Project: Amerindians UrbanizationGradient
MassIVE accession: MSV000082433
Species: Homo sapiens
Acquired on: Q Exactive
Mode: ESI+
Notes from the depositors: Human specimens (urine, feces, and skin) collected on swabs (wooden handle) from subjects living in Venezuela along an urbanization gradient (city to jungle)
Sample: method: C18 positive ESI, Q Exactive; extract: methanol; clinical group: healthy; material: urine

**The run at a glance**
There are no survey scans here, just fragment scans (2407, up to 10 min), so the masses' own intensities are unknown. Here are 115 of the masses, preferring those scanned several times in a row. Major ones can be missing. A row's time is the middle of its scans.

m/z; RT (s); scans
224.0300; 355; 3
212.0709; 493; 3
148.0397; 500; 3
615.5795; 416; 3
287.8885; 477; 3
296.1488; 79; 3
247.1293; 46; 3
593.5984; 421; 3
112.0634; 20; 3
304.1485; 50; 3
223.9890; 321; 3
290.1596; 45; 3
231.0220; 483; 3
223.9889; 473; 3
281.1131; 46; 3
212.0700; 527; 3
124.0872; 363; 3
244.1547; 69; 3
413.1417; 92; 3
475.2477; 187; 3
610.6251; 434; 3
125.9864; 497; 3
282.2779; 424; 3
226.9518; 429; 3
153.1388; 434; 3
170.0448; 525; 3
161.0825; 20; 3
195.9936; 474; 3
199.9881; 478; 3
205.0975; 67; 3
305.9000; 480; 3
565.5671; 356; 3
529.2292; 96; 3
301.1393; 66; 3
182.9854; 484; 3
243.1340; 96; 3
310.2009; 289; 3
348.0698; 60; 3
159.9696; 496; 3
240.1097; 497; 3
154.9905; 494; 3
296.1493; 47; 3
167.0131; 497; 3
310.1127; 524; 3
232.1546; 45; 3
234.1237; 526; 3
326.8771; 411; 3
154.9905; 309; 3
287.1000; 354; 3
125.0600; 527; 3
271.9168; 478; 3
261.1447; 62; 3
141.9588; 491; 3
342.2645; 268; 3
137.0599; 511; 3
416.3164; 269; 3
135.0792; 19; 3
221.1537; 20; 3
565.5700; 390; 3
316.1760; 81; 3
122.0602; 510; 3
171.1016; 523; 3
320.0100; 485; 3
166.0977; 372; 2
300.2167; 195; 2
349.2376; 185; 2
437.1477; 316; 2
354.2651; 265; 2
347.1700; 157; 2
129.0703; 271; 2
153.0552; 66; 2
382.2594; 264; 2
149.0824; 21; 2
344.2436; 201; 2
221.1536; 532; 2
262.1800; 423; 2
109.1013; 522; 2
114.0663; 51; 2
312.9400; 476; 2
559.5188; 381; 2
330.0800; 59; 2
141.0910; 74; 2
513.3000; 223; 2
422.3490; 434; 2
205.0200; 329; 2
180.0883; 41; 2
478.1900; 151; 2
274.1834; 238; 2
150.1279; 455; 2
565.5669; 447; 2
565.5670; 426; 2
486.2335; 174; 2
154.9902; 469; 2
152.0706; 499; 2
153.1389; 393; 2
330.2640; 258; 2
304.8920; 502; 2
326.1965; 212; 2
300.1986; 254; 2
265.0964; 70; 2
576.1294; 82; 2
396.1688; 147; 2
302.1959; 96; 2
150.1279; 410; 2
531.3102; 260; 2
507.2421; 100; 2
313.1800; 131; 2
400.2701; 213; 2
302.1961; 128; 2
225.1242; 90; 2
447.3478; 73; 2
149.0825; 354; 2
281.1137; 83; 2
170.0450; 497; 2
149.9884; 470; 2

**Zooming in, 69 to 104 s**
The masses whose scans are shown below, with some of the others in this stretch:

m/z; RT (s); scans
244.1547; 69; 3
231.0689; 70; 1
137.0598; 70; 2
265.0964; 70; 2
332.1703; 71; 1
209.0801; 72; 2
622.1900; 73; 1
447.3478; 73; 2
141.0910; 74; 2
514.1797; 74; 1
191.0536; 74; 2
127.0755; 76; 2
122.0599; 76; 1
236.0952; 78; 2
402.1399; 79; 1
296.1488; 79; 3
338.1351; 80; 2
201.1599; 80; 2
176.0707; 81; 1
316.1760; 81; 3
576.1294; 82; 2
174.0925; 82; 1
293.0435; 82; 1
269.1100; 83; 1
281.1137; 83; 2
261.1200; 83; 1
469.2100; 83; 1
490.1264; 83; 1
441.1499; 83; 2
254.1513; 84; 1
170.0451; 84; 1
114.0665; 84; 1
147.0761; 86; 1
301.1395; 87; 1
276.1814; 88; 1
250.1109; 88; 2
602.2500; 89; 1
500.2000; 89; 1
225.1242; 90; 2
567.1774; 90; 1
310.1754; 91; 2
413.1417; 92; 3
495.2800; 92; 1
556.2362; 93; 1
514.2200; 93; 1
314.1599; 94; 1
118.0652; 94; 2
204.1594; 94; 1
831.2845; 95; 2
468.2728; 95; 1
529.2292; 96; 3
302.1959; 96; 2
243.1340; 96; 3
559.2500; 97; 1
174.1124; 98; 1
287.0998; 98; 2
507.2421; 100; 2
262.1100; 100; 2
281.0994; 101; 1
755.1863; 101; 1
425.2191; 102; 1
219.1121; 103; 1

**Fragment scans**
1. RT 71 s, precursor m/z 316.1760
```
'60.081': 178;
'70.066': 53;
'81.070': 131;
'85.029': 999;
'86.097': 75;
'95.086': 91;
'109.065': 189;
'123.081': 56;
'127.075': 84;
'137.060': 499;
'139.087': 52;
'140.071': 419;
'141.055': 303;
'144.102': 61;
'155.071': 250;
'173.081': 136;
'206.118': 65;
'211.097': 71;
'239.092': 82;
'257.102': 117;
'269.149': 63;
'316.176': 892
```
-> Fragments are those of a acylcarnitine. Mass fits CAR 8:2;O2, C15H25NO6, as [M+H]+. Only the carbons, unsaturation and extra oxygens of the chain are known.
Assigned peaks: 316.176 = C15H26NO6+ precursor; 257.102 = C12H17O6+ loss of C3H9N; 239.092 = C12H15O5+; 211.097 = C11H15O4+; 206.118 = C12H16NO2+; 173.081 = C8H13O4+; 155.071 = C8H11O3+; 144.102 = C7H14NO2+; 141.055 = C7H9O3+; 140.071 = C7H10NO2+; 137.060 = C8H9O2+; 127.075 = C7H11O2+; 123.081 = C8H11O+; 109.065 = C7H9O+; 95.086 = C7H11+; 86.097 = C5H12N+; 85.029 = C4H5O2+; 81.070 = C6H9+; 70.066 = C4H8N+; 60.081 = C3H10N+

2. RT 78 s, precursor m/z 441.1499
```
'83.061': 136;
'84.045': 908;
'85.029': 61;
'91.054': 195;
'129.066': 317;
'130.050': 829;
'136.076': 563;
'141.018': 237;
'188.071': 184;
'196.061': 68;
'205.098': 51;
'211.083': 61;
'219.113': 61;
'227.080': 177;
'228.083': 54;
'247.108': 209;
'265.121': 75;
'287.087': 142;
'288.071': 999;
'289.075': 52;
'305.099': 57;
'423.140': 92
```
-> Ion C19H25N2O10+, likely [M+H]+ of C19H24N2O10; structure open. Class: Carboxylic acids and derivatives.
Assigned peaks: 423.140 = C19H23N2O9+ loss of H2O; 305.099 = C11H17N2O8+; 288.071 = C11H14NO8+; 287.087 = C11H15N2O7+; 247.108 = C13H15N2O3+; 227.080 = C10H13NO5+•; 219.113 = C12H15N2O2+; 205.098 = C11H13N2O2+; 196.061 = C9H10NO4+; 188.071 = C11H10NO2+; 141.018 = C6H5O4+; 136.076 = C8H10NO+; 130.050 = C5H8NO3+; 129.066 = C5H9N2O2+; 91.054 = C7H7+; 85.029 = C4H5O2+; 84.045 = C4H6NO+; 83.061 = C4H7N2+
Possible structures for C19H24N2O10 [M+H]+ (probability): NC(=O)CCC(NC(=O)Cc1ccccc1)C(=O)OC1OC(C(=O)O)C(O)C(O)C1O (in silico) 0.13; not listed 0.87

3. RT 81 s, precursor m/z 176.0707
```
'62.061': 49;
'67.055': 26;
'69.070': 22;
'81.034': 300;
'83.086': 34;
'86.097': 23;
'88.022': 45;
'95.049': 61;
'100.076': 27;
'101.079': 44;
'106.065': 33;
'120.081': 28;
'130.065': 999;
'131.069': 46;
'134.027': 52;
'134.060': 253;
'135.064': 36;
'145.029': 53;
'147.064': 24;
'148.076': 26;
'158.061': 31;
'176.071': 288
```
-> [M+H]+ of C10H9NO2; a weak lead is Indole-3-acetic acid, O=C(O)Cc1c[nH]c2ccccc12 or something close to it.
Assigned peaks: 176.071 = C10H10NO2+ precursor; 145.029 = C9H5O2+ loss of CH5N; 134.060 = C8H8NO+ loss of C2H2O; 130.065 = C9H8N+ loss of CH2O2; 95.049 = C6H7O+ loss of C4H3NO; 81.034 = C5H5O+ loss of C5H5NO
Possible structures for C10H9NO2 [M+H]+ (probability): Indole-3-acetic acid, O=C(O)Cc1c[nH]c2ccccc12 0.45; 1H-indol-3-ylmethyl formate, O=COCc1c[nH]c2ccccc12 0.04; not listed 0.51

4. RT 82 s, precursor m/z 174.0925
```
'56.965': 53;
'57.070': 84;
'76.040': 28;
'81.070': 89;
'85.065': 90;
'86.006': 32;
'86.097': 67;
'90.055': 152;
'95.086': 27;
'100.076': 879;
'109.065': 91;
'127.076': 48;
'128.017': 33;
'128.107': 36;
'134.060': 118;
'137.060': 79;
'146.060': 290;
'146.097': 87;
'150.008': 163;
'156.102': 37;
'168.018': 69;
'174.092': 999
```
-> Neutral losses: C2H4 to 146.060. By mass alone: 146.097 C10H12N+, 81.070 C6H9+.

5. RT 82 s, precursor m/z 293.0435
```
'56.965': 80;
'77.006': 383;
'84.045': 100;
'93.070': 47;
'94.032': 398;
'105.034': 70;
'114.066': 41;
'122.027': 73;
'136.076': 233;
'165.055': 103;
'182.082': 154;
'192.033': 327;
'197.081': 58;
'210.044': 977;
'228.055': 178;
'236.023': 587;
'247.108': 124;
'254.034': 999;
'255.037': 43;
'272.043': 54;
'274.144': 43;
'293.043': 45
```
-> Likely calcium adduct ion: CaC11H13N2O5+.

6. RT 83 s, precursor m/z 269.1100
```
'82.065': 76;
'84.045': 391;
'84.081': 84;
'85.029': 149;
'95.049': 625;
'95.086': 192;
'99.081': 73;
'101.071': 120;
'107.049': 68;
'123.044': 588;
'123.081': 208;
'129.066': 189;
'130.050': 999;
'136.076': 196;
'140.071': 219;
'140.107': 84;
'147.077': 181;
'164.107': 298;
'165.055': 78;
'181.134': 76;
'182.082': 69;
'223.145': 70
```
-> By mass alone: 147.077 C5H11N2O3+, 140.107 C8H14NO+, 140.071 C7H10NO2+, 130.050 C5H8NO3+, 129.066 C5H9N2O2+, 101.071 C4H9N2O+, 99.081 C6H11O+, 95.049 C6H7O+, 85.029 C4H5O2+, 84.081 C5H10N+, 84.045 C4H6NO+, 82.065 C5H8N+.

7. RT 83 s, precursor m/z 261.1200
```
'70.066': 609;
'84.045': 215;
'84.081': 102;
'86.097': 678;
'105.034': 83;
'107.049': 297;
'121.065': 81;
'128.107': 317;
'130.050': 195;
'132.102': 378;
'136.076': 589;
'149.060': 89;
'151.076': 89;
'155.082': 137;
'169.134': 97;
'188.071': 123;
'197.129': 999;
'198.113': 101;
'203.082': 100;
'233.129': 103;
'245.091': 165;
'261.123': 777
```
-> By mass alone: 155.082 C7H11N2O2+, 136.076 C8H10NO+, 132.102 C6H14NO2+, 130.050 C5H8NO3+, 128.107 C7H14NO+, 107.049 C7H7O+, 86.097 C5H12N+, 84.081 C5H10N+, 84.045 C4H6NO+, 70.066 C4H8N+.

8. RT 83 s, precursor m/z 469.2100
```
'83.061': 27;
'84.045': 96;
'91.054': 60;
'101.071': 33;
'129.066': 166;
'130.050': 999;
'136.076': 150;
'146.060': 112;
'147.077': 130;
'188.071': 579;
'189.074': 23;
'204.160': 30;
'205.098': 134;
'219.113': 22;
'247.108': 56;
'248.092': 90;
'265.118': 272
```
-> Ion formula probably C24H29N4O6+. Class: Carboxylic acids and derivatives.
Assigned peaks: 265.118 = C13H17N2O4+; 248.092 = C13H14NO4+; 247.108 = C13H15N2O3+; 205.098 = C11H13N2O2+; 188.071 = C11H10NO2+; 147.077 = C5H11N2O3+; 146.060 = C9H8NO+; 136.076 = C8H10NO+; 130.050 = C5H8NO3+; 129.066 = C5H9N2O2+; 91.054 = C7H7+; 84.045 = C4H6NO+

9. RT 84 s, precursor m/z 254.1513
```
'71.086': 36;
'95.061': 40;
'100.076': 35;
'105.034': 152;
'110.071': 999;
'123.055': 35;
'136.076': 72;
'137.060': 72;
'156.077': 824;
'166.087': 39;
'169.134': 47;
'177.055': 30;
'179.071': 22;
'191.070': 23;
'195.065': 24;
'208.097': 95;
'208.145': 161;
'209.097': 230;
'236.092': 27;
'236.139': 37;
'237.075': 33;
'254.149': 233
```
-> C12H19N3O3, [M+H]+, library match (level 2). SMILES CCCCCC(=O)NC(Cc1c[nH]cn1)C(=O)O.
Assigned peaks: 254.149 = C12H20N3O3+ precursor; 236.139 = C12H18N3O2+ loss of H2O; 208.145 = C11H18N3O+ loss of CH2O2; 208.097 = C11H14NO3+ loss of CH6N2; 179.071 = C10H11O3+ loss of C2H9N3; 169.134 = C9H17N2O+ loss of C3H3NO2; 166.087 = C9H12NO2+ loss of C3H8N2O; 156.077 = C6H10N3O2+ (piece *NC(Cc1c[nH]cn1)C(=O)O); 137.060 = C8H9O2+; 136.076 = C8H10NO+; 110.071 = C5H8N3+ histidine immonium; 105.034 = C7H5O+; 100.076 = C5H10NO+; 95.061 = C5H7N2+; 71.086 = C5H11+ (piece *CCCCC)

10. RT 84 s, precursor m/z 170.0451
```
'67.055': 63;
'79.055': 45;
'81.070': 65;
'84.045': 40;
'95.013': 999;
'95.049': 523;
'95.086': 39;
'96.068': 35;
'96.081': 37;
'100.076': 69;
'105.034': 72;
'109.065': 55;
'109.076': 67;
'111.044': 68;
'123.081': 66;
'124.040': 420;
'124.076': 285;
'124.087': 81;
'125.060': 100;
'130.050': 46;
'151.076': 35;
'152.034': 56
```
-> Tentatively N-(2-furoyl)glycine, O=C(O)CNC(=O)c1ccco1 (C7H7NO4, [M+H]+).
Assigned peaks: 152.034 = C7H6NO3+ loss of H2O; 124.040 = C6H6NO2+ loss of CH2O2; 111.044 = C6H7O2+ loss of CHNO2; 95.049 = C6H7O+ loss of CHNO3; 95.013 = C5H3O2+ loss of C2H5NO2; 84.045 = C4H6NO+ loss of C3H2O3; 79.055 = C6H7+ loss of CHNO4; 67.055 = C5H7+
Possible structures for C7H7NO4 [M+H]+ (probability): N-(2-furoyl)glycine, O=C(O)CNC(=O)c1ccco1 0.57; not listed 0.43

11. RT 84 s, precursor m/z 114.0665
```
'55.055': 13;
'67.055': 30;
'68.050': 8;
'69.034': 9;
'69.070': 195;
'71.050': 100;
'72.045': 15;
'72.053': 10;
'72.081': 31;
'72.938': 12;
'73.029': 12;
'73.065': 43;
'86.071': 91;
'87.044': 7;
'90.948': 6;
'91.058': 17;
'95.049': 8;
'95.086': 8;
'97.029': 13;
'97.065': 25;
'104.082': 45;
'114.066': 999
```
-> Ion formula probably C4H8N3O+. This spectrum alone may not be enough to confirm it.

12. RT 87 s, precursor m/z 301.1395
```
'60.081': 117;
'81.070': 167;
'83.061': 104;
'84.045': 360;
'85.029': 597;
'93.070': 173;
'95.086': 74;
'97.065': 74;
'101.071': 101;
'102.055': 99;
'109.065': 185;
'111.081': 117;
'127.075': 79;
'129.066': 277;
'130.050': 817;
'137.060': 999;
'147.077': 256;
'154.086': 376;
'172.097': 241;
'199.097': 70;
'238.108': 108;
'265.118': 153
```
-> Ion C13H21N2O6+, likely [M+H]+ of C13H20N2O6; structure open.
Assigned peaks: 265.118 = C13H17N2O4+ loss of 2 H2O; 238.108 = C12H16NO4+ loss of CH5NO2; 199.097 = C10H15O4+; 172.097 = C8H14NO3+; 154.086 = C8H12NO2+; 147.077 = C5H11N2O3+; 137.060 = C8H9O2+; 130.050 = C5H8NO3+; 129.066 = C5H9N2O2+; 127.075 = C7H11O2+; 111.081 = C7H11O+; 109.065 = C7H9O+; 102.055 = C4H8NO2+; 101.071 = C4H9N2O+; 97.065 = C6H9O+; 95.086 = C7H11+; 93.070 = C7H9+; 85.029 = C4H5O2+; 84.045 = C4H6NO+; 83.061 = C4H7N2+; 81.070 = C6H9+; 60.081 = C3H10N+

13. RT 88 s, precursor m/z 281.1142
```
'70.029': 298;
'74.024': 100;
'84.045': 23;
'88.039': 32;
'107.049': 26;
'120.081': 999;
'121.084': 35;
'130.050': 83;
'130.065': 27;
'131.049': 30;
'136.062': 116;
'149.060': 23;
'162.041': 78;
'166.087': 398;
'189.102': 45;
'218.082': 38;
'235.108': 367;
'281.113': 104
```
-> Ion formula C13H17N2O5+; adduct and structure open.
Assigned peaks: 281.113 = C13H17N2O5+ precursor; 235.108 = C12H15N2O3+ loss of CH2O2; 189.102 = C11H13N2O+ loss of C2H4O4; 166.087 = C9H12NO2+; 130.050 = C5H8NO3+; 120.081 = C8H10N+; 74.024 = C2H4NO2+; 70.029 = C3H4NO+

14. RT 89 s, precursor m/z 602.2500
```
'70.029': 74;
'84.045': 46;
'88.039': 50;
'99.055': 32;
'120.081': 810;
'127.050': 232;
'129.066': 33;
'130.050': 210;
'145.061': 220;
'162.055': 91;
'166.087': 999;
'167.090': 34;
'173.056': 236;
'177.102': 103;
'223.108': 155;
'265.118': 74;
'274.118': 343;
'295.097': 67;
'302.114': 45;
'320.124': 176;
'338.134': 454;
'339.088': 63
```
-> Ion formula probably C33H36N3O8+.
Assigned peaks: 339.088 = C19H15O6+; 338.134 = C15H20N3O6+; 320.124 = C15H18N3O5+; 302.114 = C15H16N3O4+; 295.097 = C18H15O4+; 274.118 = C14H16N3O3+; 265.118 = C13H17N2O4+; 223.108 = C11H15N2O3+; 177.102 = C10H13N2O+; 173.056 = C6H9N2O4+; 166.087 = C9H12NO2+; 162.055 = C9H8NO2+; 145.061 = C5H9N2O3+; 130.050 = C5H8NO3+; 127.050 = C5H7N2O2+; 120.081 = C8H10N+; 88.039 = C3H6NO2+; 84.045 = C4H6NO+; 70.029 = C3H4NO+

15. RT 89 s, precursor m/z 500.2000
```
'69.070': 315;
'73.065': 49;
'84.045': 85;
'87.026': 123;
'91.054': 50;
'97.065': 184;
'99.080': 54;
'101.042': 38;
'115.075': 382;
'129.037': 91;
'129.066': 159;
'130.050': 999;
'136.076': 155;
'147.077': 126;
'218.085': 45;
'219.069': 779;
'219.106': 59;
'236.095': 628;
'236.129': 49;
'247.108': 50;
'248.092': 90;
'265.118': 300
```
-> By mass alone: 147.077 C5H11N2O3+, 136.076 C8H10NO+, 130.050 C5H8NO3+, 129.066 C5H9N2O2+, 97.065 C6H9O+, 91.054 C7H7+, 84.045 C4H6NO+, 69.070 C5H9+. Tentative formulas, best first: C21H34N5O5S2+ 0.09.

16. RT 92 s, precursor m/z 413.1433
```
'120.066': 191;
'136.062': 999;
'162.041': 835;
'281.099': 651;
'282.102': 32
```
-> N6-Threonylcarbamoyladenosine, C15H20N6O8, [M+H]+, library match (level 2). SMILES C1(O)C(O)C(CO)OC1n1cnc2c(NC(=O)NC(C(=O)O)C(C)O)ncnc21. (Nucleosides, nucleotides, and analogues / Purine nucleosides).
Assigned peaks: 162.041 = C6H4N5O+; 136.062 = C5H6N5+ protonated adenine; 120.066 = C4H10NO3+ (piece *NC(C(=O)O)C(C)O)

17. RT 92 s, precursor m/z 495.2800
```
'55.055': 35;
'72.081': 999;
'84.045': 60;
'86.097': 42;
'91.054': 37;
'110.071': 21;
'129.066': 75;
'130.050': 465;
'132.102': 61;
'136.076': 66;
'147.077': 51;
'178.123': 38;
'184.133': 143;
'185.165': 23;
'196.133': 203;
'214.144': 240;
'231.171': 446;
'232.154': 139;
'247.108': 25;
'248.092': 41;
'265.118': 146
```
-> By mass alone: 147.077 C5H11N2O3+, 130.050 C5H8NO3+, 129.066 C5H9N2O2+, 84.045 C4H6NO+, 72.081 C4H10N+.

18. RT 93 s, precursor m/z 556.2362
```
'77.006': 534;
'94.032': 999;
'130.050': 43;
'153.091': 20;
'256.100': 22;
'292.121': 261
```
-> Tentative formulas, best first: C30H38NO7S+ 0.52. Top candidate: [M+H]+ of C30H37NO7S. Assuming C30H38NO7S+: peaks explained: 292.121 C12H22NO5S+, 130.050 C5H8NO3+, 94.032 C2H8NOS+, 77.006 C2H5OS+.

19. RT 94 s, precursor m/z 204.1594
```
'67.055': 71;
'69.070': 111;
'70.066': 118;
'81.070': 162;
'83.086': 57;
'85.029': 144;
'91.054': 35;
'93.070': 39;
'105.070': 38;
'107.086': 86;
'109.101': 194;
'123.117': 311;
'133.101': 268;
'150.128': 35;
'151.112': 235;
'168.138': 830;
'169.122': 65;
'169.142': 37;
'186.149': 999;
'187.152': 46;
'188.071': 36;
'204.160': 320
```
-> Ion formula C10H22NO3+; adduct and structure open.
Assigned peaks: 204.160 = C10H22NO3+ precursor; 186.149 = C10H20NO2+ loss of H2O; 169.122 = C10H17O2+ loss of H2O + NH3; 168.138 = C10H18NO+ loss of 2 H2O; 151.112 = C10H15O+ loss of 2 H2O + NH3; 133.101 = C10H13+; 123.117 = C9H15+; 109.101 = C8H13+; 107.086 = C8H11+; 85.029 = C4H5O2+; 83.086 = C6H11+; 81.070 = C6H9+; 70.066 = C4H8N+; 69.070 = C5H9+; 67.055 = C5H7+

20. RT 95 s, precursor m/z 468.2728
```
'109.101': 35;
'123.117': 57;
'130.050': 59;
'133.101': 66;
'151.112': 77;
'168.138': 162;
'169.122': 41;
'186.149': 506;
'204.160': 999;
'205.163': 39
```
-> By mass alone: 133.101 C10H13+, 130.050 C5H8NO3+, 123.117 C9H15+. Tentative formulas, best first: C28H38NO5+ 0.09.

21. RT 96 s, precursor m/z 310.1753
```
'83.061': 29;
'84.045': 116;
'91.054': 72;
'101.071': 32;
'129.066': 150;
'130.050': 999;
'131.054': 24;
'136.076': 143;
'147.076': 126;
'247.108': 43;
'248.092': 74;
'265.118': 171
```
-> Ion formula probably C15H24N3O4+.
Assigned peaks: 265.118 = C13H17N2O4+ loss of C2H7N; 247.108 = C13H15N2O3+; 147.076 = C5H11N2O3+; 136.076 = C8H10NO+; 130.050 = C5H8NO3+; 129.066 = C5H9N2O2+; 91.054 = C7H7+; 84.045 = C4H6NO+

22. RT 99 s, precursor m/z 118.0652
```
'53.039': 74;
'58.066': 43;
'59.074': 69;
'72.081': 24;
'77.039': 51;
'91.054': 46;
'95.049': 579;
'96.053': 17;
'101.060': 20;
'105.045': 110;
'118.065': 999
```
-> Ion formula probably C8H8N+.

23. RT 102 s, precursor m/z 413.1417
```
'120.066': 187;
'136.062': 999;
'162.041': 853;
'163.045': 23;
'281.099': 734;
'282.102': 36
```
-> Neutral formula C15H20N6O8 ([M+H]+); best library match N6-Threonylcarbamoyladenosine, SMILES CC(O)C(NC(=O)Nc1ncnc2c1ncn2C1OC(CO)C(O)C1O)C(=O)O.
Assigned peaks: 281.099 = C10H13N6O4+ (piece *n1cnc2c(NC(=O)NC(C(=O)O)C(C)O)ncnc21); 162.041 = C6H4N5O+; 136.062 = C5H6N5+ protonated adenine; 120.066 = C4H10NO3+ (piece *NC(C(=O)O)C(C)O)

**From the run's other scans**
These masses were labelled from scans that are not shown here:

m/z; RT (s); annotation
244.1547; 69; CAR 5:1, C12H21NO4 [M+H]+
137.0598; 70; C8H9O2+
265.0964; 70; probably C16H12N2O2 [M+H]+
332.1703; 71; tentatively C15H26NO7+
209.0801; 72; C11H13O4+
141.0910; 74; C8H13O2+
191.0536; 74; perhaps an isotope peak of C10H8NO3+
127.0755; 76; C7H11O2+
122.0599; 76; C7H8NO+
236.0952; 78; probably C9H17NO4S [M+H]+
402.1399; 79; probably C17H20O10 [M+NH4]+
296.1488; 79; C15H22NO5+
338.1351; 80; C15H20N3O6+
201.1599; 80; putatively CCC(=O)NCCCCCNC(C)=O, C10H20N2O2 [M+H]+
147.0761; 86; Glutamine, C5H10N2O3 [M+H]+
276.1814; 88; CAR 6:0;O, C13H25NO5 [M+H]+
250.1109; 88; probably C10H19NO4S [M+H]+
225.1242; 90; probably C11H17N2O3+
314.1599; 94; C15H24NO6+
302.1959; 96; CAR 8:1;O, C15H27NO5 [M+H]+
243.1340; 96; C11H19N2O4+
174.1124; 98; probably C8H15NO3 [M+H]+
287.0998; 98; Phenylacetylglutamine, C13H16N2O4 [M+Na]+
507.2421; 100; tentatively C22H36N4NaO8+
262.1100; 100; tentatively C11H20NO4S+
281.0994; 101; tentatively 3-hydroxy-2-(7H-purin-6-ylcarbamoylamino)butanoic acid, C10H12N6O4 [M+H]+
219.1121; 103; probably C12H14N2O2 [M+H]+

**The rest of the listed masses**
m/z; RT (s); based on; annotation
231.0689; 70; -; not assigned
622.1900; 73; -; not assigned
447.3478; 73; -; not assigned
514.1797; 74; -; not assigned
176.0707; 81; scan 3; tentatively Indole-3-acetic acid or an isomer, C10H9NO2 [M+H]+
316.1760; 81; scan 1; CAR 8:2;O2, C15H25NO6 [M+H]+
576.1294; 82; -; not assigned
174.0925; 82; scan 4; not assigned
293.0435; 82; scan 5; probably a calcium adduct ion
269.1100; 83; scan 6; not assigned
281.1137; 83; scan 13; C13H17N2O5+
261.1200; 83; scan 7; not assigned
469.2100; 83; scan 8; tentatively C24H29N4O6+
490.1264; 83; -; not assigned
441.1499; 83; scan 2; probably C19H24N2O10 [M+H]+
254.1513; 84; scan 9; putatively CCCCCC(=O)NC(Cc1c[nH]cn1)C(=O)O, C12H19N3O3 [M+H]+
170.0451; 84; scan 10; tentatively N-(2-furoyl)glycine, C7H7NO4 [M+H]+
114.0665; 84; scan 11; tentatively C4H8N3O+
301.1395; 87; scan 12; probably C13H20N2O6 [M+H]+
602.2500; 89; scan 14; tentatively C33H36N3O8+
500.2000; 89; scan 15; not assigned
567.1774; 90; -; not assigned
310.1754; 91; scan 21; tentatively C15H24N3O4+
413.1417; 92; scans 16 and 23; putatively N6-Threonylcarbamoyladenosine, C15H20N6O8 [M+H]+
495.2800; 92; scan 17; not assigned
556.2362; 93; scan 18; not assigned
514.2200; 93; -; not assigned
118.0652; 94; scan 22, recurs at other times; tentatively C8H8N+ (perhaps background, or a peak's tail)
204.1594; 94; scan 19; C10H22NO3+
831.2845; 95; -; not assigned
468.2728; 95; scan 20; not assigned
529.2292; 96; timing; probably [2M+H]+ of the molecule that gives 287.0998 (Phenylacetylglutamine)
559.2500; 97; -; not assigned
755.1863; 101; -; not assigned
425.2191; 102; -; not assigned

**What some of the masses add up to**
- At 98 s, 2 masses probably come from one molecule, Phenylacetylglutamine (C13H16N2O4): 287.0998 [M+Na]+ and 529.2292 [2M+H]+.